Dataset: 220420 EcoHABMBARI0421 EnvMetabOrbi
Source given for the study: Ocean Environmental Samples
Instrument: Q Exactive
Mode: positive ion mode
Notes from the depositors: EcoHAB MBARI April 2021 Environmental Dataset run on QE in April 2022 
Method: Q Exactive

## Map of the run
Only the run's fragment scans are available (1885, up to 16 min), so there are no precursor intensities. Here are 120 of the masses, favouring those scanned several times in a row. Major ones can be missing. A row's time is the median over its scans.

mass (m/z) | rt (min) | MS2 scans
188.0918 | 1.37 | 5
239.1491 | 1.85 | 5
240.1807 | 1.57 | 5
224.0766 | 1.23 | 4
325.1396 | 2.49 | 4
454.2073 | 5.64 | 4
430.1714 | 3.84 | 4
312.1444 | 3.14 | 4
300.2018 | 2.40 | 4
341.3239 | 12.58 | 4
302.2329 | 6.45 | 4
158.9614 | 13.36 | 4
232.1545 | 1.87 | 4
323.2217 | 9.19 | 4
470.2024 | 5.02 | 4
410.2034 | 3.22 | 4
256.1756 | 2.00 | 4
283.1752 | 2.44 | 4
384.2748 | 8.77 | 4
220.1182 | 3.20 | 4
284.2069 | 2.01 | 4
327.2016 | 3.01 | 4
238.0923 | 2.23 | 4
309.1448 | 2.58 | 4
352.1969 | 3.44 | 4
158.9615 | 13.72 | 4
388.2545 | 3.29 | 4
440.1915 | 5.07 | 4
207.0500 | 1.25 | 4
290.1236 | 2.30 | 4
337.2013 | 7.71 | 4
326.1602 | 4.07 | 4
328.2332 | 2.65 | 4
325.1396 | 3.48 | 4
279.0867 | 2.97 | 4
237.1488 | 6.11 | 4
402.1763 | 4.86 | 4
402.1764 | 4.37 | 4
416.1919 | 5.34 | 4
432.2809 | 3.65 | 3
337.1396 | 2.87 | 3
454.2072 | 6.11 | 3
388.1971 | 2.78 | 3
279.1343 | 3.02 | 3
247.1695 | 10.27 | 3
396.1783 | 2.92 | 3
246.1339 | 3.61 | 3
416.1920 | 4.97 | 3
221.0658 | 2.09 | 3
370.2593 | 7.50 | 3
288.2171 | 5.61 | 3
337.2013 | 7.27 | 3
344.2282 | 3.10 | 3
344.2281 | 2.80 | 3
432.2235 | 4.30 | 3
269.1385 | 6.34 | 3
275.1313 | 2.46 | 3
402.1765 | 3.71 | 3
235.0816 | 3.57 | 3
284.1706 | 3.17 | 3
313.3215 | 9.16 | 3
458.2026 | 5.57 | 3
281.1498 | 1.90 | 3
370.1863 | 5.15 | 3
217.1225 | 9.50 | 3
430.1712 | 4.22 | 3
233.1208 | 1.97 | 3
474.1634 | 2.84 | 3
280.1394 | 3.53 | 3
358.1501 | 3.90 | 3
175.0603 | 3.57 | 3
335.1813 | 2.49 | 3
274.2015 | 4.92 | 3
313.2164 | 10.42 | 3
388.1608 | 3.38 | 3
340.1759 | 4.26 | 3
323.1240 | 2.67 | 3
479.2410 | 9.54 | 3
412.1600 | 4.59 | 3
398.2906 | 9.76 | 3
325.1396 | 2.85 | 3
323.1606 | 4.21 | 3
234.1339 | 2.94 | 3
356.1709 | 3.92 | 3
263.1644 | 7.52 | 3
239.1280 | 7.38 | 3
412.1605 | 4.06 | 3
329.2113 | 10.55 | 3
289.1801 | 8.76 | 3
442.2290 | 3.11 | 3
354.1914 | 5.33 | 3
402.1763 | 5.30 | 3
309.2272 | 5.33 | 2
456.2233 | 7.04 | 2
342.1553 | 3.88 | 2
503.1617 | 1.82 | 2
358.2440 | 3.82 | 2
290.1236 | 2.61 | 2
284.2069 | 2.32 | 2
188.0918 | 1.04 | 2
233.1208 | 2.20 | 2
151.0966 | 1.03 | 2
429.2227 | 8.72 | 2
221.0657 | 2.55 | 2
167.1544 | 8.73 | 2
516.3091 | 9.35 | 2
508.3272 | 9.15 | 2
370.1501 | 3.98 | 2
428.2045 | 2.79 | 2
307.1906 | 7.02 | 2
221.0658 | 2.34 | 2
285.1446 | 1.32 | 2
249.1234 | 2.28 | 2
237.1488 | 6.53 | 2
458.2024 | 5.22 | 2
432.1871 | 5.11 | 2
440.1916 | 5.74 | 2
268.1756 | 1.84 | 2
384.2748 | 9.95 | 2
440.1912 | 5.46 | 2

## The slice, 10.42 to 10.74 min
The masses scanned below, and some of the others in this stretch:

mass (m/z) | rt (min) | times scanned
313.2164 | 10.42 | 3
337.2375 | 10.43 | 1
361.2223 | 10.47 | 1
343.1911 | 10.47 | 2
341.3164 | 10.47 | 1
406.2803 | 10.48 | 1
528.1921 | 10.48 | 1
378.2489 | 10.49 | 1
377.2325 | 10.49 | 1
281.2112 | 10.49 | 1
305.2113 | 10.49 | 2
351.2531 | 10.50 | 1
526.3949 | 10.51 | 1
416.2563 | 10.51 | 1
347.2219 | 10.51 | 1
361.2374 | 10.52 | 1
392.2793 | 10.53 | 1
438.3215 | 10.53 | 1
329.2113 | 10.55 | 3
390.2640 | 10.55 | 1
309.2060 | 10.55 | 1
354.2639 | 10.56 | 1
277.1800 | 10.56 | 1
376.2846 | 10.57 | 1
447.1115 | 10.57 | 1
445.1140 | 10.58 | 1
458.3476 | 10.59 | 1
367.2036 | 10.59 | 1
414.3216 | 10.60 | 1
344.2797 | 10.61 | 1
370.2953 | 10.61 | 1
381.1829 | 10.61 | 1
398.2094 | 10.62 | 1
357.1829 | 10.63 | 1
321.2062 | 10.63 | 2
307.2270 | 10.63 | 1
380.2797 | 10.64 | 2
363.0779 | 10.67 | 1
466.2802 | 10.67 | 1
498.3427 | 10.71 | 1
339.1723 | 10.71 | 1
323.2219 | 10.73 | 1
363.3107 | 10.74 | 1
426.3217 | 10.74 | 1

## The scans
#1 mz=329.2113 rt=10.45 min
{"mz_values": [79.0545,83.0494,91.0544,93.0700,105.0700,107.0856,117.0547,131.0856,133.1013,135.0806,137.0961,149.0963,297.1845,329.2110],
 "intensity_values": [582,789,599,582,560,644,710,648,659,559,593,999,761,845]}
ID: The ion is C21H29O3+.
Fragment ions: 79.0545 C6H7+ | 83.0494 C5H7O+ | 91.0544 C7H7+ | 93.0700 C7H9+ | 105.0700 C8H9+ | 107.0856 C8H11+ | 117.0547 C5H9O3+ | 131.0856 C10H11+ | 133.1013 C10H13+ | 135.0806 C9H11O+ | 137.0961 C9H13O+ | 149.0963 C10H13O+ | 297.1845 C20H25O2+ loss of CH4O | 329.2110 precursor

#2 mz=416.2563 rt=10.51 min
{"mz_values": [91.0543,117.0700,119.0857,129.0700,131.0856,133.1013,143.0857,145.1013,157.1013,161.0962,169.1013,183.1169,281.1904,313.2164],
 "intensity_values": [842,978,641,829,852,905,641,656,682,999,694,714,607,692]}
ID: Fragments with one fitting formula: 169.1013 C13H13+, 157.1013 C12H13+, 145.1013 C11H13+, 143.0857 C11H11+, 133.1013 C10H13+, 131.0856 C10H11+, 129.0700 C10H9+, 119.0857 C9H11+, 117.0700 C9H9+, 91.0543 C7H7+. Often a marker: 91.0543 (benzyl or tropylium); isomers are possible. Ranked ion formulas (unconfirmed): C21H39NO5P+ 0.29. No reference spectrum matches.

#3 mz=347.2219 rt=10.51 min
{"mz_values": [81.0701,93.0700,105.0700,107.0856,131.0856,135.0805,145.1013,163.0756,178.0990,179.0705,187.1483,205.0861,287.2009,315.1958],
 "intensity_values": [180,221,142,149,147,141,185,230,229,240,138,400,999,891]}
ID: The ion is C21H31O4+.
Fragment ions: 81.0701 C6H9+ | 93.0700 C7H9+ | 105.0700 C8H9+ | 107.0856 C8H11+ | 131.0856 C10H11+ | 135.0805 C9H11O+ | 145.1013 C11H13+ | 163.0756 C10H11O2+ | 178.0990 C11H14O2+• | 179.0705 C10H11O3+ | 187.1483 C14H19+ | 205.0861 C12H13O3+ | 287.2009 C19H27O2+ loss of C2H4O2 | 315.1958 C20H27O3+ loss of CH4O

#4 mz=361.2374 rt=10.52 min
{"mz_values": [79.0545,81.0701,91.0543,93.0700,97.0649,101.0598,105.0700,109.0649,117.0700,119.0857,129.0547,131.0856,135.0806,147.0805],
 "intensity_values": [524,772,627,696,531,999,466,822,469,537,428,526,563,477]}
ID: The ion is C22H33O4+.
Fragment ions: 79.0545 C6H7+ | 81.0701 C6H9+ | 91.0543 C7H7+ | 93.0700 C7H9+ | 97.0649 C6H9O+ | 101.0598 C5H9O2+ | 105.0700 C8H9+ | 109.0649 C7H9O+ | 117.0700 C9H9+ | 119.0857 C9H11+ | 129.0547 C6H9O3+ | 131.0856 C10H11+ | 135.0806 C9H11O+ | 147.0805 C10H11O+

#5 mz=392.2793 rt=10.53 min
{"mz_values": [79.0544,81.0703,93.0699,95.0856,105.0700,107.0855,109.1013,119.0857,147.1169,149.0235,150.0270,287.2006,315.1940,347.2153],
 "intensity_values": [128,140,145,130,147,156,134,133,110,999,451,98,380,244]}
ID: Best ion formula, uncertain: C23H38NO4+.
Fragment ions: 79.0544 C6H7+ | 81.0703 C6H9+ | 93.0699 C7H9+ | 95.0856 C7H11+ | 105.0700 C8H9+ | 107.0855 C8H11+ | 109.1013 C8H13+ | 119.0857 C9H11+ | 147.1169 C11H15+ | 149.0235 C8H5O3+ | 287.2006 C19H27O2+

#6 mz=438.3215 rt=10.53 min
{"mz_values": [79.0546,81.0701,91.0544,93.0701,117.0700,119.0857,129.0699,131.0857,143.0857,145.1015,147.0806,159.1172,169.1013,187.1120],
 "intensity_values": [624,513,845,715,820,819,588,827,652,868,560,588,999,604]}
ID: The ion is C25H44NO5+.
Fragment ions: 79.0546 C6H7+ | 81.0701 C6H9+ | 91.0544 C7H7+ | 93.0701 C7H9+ | 117.0700 C9H9+ | 119.0857 C9H11+ | 129.0699 C10H9+ | 131.0857 C10H11+ | 143.0857 C11H11+ | 145.1015 C11H13+ | 147.0806 C10H11O+ | 159.1172 C12H15+ | 169.1013 C13H13+ | 187.1120 C13H15O+

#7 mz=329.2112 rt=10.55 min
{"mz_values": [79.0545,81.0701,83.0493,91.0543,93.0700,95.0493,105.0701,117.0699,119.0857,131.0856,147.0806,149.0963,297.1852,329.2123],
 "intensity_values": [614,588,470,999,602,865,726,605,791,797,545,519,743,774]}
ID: The ion is C21H29O3+.
Fragment ions: 79.0545 C6H7+ | 81.0701 C6H9+ | 83.0493 C5H7O+ | 91.0543 C7H7+ | 93.0700 C7H9+ | 95.0493 C6H7O+ | 105.0701 C8H9+ | 117.0699 C9H9+ | 119.0857 C9H11+ | 131.0856 C10H11+ | 147.0806 C10H11O+ | 149.0963 C10H13O+ | 297.1852 C20H25O2+ loss of CH4O | 329.2123 precursor

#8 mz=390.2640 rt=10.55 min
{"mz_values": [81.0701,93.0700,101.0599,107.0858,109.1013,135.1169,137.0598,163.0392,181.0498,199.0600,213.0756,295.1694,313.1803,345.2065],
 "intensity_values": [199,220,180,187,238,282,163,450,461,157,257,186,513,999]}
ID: Best ion formula, uncertain: C23H36NO4+.
Fragment ions: 81.0701 C6H9+ | 93.0700 C7H9+ | 101.0599 C5H9O2+ | 107.0858 C8H11+ | 109.1013 C8H13+ | 135.1169 C10H15+ | 137.0598 C8H9O2+ | 163.0392 C9H7O3+ | 181.0498 C9H9O4+ | 295.1694 C20H23O2+ | 313.1803 C20H25O3+ | 345.2065 C21H29O4+ loss of C2H7N

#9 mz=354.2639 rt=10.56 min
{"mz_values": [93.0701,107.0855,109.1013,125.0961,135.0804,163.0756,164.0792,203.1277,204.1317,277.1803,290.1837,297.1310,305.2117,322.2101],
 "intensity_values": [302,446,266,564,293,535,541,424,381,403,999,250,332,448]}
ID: C20H36NO4+; most likely C20H32O4 as [M+NH4]+. No structure assigned.
Fragment ions: 93.0701 C7H9+ | 107.0855 C8H11+ | 109.1013 C8H13+ | 125.0961 C8H13O+ | 135.0804 C9H11O+ | 163.0756 C10H11O2+ | 203.1277 C10H19O4+ | 277.1803 C17H25O3+ | 305.2117 C19H29O3+

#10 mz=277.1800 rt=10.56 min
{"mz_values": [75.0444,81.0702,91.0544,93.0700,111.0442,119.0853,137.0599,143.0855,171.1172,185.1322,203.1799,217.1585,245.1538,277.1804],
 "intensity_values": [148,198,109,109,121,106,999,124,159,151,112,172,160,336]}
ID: The ion is C17H25O3+.
Fragment ions: 75.0444 C3H7O2+ | 81.0702 C6H9+ | 91.0544 C7H7+ | 93.0700 C7H9+ | 111.0442 C6H7O2+ | 119.0853 C9H11+ | 137.0599 C8H9O2+ | 143.0855 C11H11+ | 171.1172 C13H15+ | 185.1322 C14H17+ loss of C3H8O3 | 203.1799 C15H23+ loss of C2H2O3 | 217.1585 C15H21O+ loss of C2H4O2 | 245.1538 C16H21O2+ loss of CH4O | 277.1804 precursor

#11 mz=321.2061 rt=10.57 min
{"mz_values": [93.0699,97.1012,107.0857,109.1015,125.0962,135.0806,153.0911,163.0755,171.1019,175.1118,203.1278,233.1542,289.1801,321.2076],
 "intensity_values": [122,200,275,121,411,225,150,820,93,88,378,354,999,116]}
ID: C19H29O4+; most likely C19H28O4 as [M+H]+. No structure assigned.
Fragment ions: 93.0699 C7H9+ | 97.1012 C7H13+ | 107.0857 C8H11+ | 109.1015 C8H13+ | 125.0962 C8H13O+ | 135.0806 C9H11O+ | 153.0911 C9H13O2+ | 163.0755 C10H11O2+ | 171.1019 C9H15O3+ | 175.1118 C12H15O+ | 203.1278 C10H19O4+ | 233.1542 C15H21O2+ loss of C4H8O2 | 289.1801 C18H25O3+ loss of CH4O | 321.2076 precursor

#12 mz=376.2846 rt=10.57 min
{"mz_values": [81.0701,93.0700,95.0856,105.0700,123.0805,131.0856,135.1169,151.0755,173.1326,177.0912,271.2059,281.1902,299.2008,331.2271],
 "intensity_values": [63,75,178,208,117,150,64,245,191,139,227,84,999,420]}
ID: Best ion formula, uncertain: C23H38NO3+.
Fragment ions: 81.0701 C6H9+ | 93.0700 C7H9+ | 95.0856 C7H11+ | 105.0700 C8H9+ | 123.0805 C8H11O+ | 131.0856 C10H11+ | 135.1169 C10H15+ | 151.0755 C9H11O2+ | 173.1326 C13H17+ | 177.0912 C11H13O2+ | 271.2059 C19H27O+ | 281.1902 C20H25O+ | 299.2008 C20H27O2+ | 331.2271 C21H31O3+ loss of C2H7N

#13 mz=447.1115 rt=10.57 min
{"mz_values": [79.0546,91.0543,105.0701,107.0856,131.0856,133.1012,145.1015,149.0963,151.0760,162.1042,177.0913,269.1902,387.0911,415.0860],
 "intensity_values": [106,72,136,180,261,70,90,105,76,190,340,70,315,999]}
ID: Losses from the precursor: CH4O to 415.0860, C2H4O2 to 387.0911. Ranked ion formulas (unconfirmed): C22H23O8S+ 0.76. The first would be C22H22O8S as [M+H]+. Under C22H23O8S+: fragment formulas: 415.0860 C21H19O7S+, 387.0911 C20H19O6S+, 177.0913 C11H13O2+, 151.0760 C9H11O2+, 149.0963 C10H13O+, 145.1015 C11H13+, 133.1012 C10H13+, 131.0856 C10H11+, 107.0856 C8H11+, 105.0701 C8H9+, 91.0543 C7H7+, 79.0546 C6H7+. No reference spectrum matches.

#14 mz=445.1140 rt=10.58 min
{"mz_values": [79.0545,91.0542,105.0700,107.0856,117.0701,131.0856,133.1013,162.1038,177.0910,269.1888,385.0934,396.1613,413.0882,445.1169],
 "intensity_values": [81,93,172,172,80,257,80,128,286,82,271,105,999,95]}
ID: Losses from the precursor: CH4O to 413.0882, C2H4O2 to 385.0934. Ranked ion formulas (unconfirmed): C22H21O10+ 0.78; C23H25O5S2+ 0.11. Under C22H21O10+: fragments: 413.0882 C21H17O9+, 385.0934 C20H17O8+, 177.0910 C11H13O2+, 133.1013 C10H13+, 131.0856 C10H11+, 117.0701 C9H9+, 107.0856 C8H11+, 105.0700 C8H9+, 91.0542 C7H7+, 79.0545 C6H7+. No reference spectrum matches.

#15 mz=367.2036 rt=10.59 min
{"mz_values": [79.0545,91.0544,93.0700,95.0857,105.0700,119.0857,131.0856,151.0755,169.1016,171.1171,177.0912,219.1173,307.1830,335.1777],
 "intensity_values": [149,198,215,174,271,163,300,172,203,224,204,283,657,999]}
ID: Losses from the precursor: CH4O to 335.1777, C2H4O2 to 307.1830. Fragments with one fitting formula: 171.1171 C13H15+, 169.1016 C13H13+, 151.0755 C9H11O2+, 131.0856 C10H11+, 119.0857 C9H11+, 105.0700 C8H9+, 95.0857 C7H11+, 93.0700 C7H9+, 91.0544 C7H7+, 79.0545 C6H7+. Often a marker: 91.0544 (benzyl or tropylium); isomers are possible. Ranked ion formulas (unconfirmed): C20H32O4P+ 0.47. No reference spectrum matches.

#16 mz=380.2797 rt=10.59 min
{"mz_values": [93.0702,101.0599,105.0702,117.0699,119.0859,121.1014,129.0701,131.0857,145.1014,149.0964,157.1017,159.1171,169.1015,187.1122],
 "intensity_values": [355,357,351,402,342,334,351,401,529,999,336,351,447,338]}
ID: C22H38NO4+; most likely C22H34O4 as [M+NH4]+. No structure assigned.
Fragment ions: 93.0702 C7H9+ | 101.0599 C5H9O2+ | 105.0702 C8H9+ | 117.0699 C9H9+ | 119.0859 C9H11+ | 121.1014 C9H13+ | 129.0701 C10H9+ | 131.0857 C10H11+ | 145.1014 C11H13+ | 149.0964 C10H13O+ | 157.1017 C12H13+ | 159.1171 C12H15+ | 169.1015 C13H13+ | 187.1122 C13H15O+

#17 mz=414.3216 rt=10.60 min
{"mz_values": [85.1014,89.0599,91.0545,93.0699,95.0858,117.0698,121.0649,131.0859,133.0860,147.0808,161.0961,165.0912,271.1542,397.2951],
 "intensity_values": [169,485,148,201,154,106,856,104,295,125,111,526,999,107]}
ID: The ion is C23H44NO5+.
Fragment ions: 85.1014 C6H13+ | 91.0545 C7H7+ | 93.0699 C7H9+ | 95.0858 C7H11+ | 117.0698 C9H9+ | 121.0649 C8H9O+ | 131.0859 C10H11+ | 147.0808 C10H11O+ | 161.0961 C11H13O+ | 165.0912 C10H13O2+ | 271.1542 C14H23O5+ | 397.2951 C23H41O5+ loss of NH3

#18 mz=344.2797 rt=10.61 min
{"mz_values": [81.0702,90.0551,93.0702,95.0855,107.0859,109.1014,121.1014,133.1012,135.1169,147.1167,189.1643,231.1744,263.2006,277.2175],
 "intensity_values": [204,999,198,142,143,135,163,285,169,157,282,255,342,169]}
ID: Best ion formula, uncertain: C19H38NO4+.
Fragment ions: 81.0702 C6H9+ | 90.0551 C3H8NO2+ | 93.0702 C7H9+ | 95.0855 C7H11+ | 107.0859 C8H11+ | 109.1014 C8H13+ | 121.1014 C9H13+ | 133.1012 C10H13+ | 135.1169 C10H15+ | 147.1167 C11H15+ | 189.1643 C14H21+ | 231.1744 C16H23O+ | 263.2006 C17H27O2+ | 277.2175 C18H29O2+

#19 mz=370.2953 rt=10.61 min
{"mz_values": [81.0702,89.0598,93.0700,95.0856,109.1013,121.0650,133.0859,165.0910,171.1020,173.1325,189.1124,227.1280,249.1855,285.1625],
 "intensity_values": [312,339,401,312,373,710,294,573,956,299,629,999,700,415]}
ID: Best ion formula, uncertain: C21H40NO4+.
Fragment ions: 81.0702 C6H9+ | 93.0700 C7H9+ | 95.0856 C7H11+ | 109.1013 C8H13+ | 121.0650 C8H9O+ | 165.0910 C10H13O2+ | 171.1020 C9H15O3+ | 173.1325 C13H17+ | 189.1124 C9H17O4+ | 227.1280 C12H19O4+

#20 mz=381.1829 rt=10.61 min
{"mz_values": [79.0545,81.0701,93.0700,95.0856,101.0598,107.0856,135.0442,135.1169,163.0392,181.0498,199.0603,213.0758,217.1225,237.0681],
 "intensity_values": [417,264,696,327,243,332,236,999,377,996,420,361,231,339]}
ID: Fragments with one fitting formula: 135.1169 C10H15+, 107.0856 C8H11+, 101.0598 C5H9O2+, 95.0856 C7H11+, 93.0700 C7H9+, 81.0701 C6H9+, 79.0545 C6H7+. Ranked ion formulas (unconfirmed): C20H30O5P+ 0.28. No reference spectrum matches.

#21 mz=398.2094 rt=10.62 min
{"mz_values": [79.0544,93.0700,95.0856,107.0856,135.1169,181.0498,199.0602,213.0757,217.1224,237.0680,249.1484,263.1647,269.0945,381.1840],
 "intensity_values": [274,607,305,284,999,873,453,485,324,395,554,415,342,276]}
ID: Losses from the precursor: NH3 to 381.1840. Fragments with one fitting formula: 135.1169 C10H15+, 107.0856 C8H11+, 95.0856 C7H11+, 93.0700 C7H9+, 79.0544 C6H7+. Ranked ion formulas (unconfirmed): C20H33NO5P+ 0.14. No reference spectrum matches.

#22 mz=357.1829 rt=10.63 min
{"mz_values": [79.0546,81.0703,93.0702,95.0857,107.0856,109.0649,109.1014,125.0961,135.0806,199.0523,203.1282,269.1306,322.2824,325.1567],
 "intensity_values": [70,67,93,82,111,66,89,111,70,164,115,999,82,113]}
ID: Losses from the precursor: CH4O to 325.1567. Ranked ion formulas (unconfirmed): C18H30O5P+ 0.59. Under C18H30O5P+: assigned ions: 325.1567 C17H26O4P+, 269.1306 C14H22O3P+, 199.0523 C9H12O3P+, 135.0806 C9H11O+, 125.0961 C8H13O+, 109.1014 C8H13+, 109.0649 C7H9O+, 107.0856 C8H11+, 95.0857 C7H11+, 93.0702 C7H9+, 81.0703 C6H9+, 79.0546 C6H7+. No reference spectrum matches.

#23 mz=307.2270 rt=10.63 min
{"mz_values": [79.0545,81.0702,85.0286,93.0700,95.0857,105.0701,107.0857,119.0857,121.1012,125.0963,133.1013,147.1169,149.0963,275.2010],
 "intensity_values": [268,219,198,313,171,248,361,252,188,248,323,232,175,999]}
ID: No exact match. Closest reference: FA 18:2;O3 ([M+H-2H2O]+ 293.2111), shifted by +14.0157 (+CH2). That gives C19H31O3+. Suggests one more CH2 (methylated form or homolog). The scaffold is a hypothesis.
Fragment ions: 79.0545 C6H7+ | 81.0702 C6H9+ | 93.0700 C7H9+ | 95.0857 C7H11+ | 105.0701 C8H9+ | 107.0857 C8H11+ | 119.0857 C9H11+ | 121.1012 C9H13+ | 125.0963 C8H13O+ | 133.1013 C10H13+ | 147.1169 C11H15+ | 149.0963 C10H13O+ | 275.2010 C18H27O2+ loss of CH4O

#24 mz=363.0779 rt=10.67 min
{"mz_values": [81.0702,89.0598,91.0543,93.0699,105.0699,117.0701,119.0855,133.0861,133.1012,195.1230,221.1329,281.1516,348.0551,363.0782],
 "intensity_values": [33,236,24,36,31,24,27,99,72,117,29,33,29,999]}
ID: Fragments with one fitting formula: 133.1012 C10H13+, 133.0861 C6H13O3+, 119.0855 C9H11+, 117.0701 C9H9+, 105.0699 C8H9+, 93.0699 C7H9+, 91.0543 C7H7+, 89.0598 C4H9O2+, 81.0702 C6H9+. Often a marker: 133.0861 (polyethylene glycol unit), 89.0598 (polyethylene glycol unit); isomers are possible. Ranked ion formulas (unconfirmed): C14H20ClN2O5S+ 0.13. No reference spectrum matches.

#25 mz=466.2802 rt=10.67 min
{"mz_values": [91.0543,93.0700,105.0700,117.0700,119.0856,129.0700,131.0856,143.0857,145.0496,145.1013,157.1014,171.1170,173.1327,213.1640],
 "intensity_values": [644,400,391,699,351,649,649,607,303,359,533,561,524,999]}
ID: C25H40NO7+; most likely C25H36O7 as [M+NH4]+. No structure assigned.
Fragment ions: 91.0543 C7H7+ | 93.0700 C7H9+ | 105.0700 C8H9+ | 117.0700 C9H9+ | 119.0856 C9H11+ | 129.0700 C10H9+ | 131.0856 C10H11+ | 143.0857 C11H11+ | 145.0496 C6H9O4+ | 145.1013 C11H13+ | 157.1014 C12H13+ | 171.1170 C13H15+ | 173.1327 C13H17+ | 213.1640 C16H21+

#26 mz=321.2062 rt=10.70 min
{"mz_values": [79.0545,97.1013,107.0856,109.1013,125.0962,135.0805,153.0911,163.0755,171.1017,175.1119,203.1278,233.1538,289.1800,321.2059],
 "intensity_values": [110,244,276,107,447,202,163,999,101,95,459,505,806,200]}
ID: C19H29O4+; most likely C19H28O4 as [M+H]+. No structure assigned.
Fragment ions: 79.0545 C6H7+ | 97.1013 C7H13+ | 107.0856 C8H11+ | 109.1013 C8H13+ | 125.0962 C8H13O+ | 135.0805 C9H11O+ | 153.0911 C9H13O2+ | 163.0755 C10H11O2+ | 171.1017 C9H15O3+ | 175.1119 C12H15O+ | 203.1278 C10H19O4+ | 233.1538 C15H21O2+ loss of C4H8O2 | 289.1800 C18H25O3+ loss of CH4O | 321.2059 precursor

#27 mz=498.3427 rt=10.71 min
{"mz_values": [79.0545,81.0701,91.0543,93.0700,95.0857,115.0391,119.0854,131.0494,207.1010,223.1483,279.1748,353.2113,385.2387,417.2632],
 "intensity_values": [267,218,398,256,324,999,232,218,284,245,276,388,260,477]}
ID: C27H48NO7+; most likely C27H44O7 as [M+NH4]+. No structure assigned.
Fragment ions: 79.0545 C6H7+ | 81.0701 C6H9+ | 91.0543 C7H7+ | 93.0700 C7H9+ | 95.0857 C7H11+ | 115.0391 C5H7O3+ | 119.0854 C9H11+ | 131.0494 C9H7O+ | 207.1010 C12H15O3+ | 223.1483 C17H19+ | 385.2387 C24H33O4+ | 417.2632 C25H37O5+

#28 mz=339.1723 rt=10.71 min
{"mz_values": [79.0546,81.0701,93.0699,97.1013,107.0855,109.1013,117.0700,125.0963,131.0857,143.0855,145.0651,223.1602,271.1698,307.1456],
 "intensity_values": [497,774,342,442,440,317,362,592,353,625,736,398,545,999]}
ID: Losses from the precursor: CH4O to 307.1456. Fragments with one fitting formula: 143.0855 C11H11+, 131.0857 C10H11+, 125.0963 C8H13O+, 117.0700 C9H9+, 109.1013 C8H13+, 107.0855 C8H11+, 97.1013 C7H13+, 93.0699 C7H9+, 81.0701 C6H9+, 79.0546 C6H7+. Ranked ion formulas (unconfirmed): C18H28O4P+ 0.19. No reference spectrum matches.

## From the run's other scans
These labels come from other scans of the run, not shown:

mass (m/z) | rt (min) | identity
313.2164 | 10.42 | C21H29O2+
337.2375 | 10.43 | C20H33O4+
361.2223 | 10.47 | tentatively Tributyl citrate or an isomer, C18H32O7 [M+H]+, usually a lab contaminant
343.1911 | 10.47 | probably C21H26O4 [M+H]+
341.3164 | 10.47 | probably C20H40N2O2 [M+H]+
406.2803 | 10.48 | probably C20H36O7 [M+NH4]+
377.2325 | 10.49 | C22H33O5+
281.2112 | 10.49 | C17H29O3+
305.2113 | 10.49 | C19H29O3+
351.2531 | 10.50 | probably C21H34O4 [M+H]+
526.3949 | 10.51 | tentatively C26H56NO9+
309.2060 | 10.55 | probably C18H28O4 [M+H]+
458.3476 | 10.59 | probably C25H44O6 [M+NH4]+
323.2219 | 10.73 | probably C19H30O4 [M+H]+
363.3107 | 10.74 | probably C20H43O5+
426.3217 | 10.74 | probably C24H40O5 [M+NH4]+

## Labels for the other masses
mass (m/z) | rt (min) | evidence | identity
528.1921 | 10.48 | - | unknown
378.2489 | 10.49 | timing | probably [M+NH4]+ of the molecule that gives 361.2223 (tentatively Tributyl citrate or an isomer), usually a lab contaminant
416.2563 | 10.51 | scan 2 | unknown
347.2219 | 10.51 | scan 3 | C21H31O4+
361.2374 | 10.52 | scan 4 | C22H33O4+
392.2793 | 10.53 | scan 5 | tentatively C23H38NO4+
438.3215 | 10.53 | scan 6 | C25H44NO5+
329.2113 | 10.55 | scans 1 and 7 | C21H29O3+
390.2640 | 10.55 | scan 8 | tentatively C23H36NO4+
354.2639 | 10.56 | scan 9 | probably C20H32O4 [M+NH4]+
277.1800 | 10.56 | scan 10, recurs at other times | C17H25O3+ (perhaps background, or a peak's tail)
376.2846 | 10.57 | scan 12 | tentatively C23H38NO3+
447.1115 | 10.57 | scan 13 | unknown
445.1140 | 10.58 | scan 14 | unknown
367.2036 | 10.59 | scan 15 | unknown
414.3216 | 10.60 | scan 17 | C23H44NO5+
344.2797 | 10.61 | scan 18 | tentatively C19H38NO4+
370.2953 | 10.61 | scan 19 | tentatively C21H40NO4+
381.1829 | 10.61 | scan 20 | unknown
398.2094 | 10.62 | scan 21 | unknown
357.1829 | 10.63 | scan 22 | unknown
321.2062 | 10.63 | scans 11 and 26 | probably C19H28O4 [M+H]+
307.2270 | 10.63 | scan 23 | C19H31O3+
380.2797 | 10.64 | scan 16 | probably C22H34O4 [M+NH4]+
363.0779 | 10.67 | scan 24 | unknown
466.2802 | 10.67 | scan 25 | probably C25H36O7 [M+NH4]+
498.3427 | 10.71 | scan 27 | probably C27H44O7 [M+NH4]+
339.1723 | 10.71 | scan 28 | unknown

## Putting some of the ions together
- At 10.47 min, 2 masses probably come from one molecule, tentatively Tributyl citrate or an isomer (C18H32O7), usually a lab contaminant: 361.2223 [M+H]+ and 378.2489 [M+NH4]+.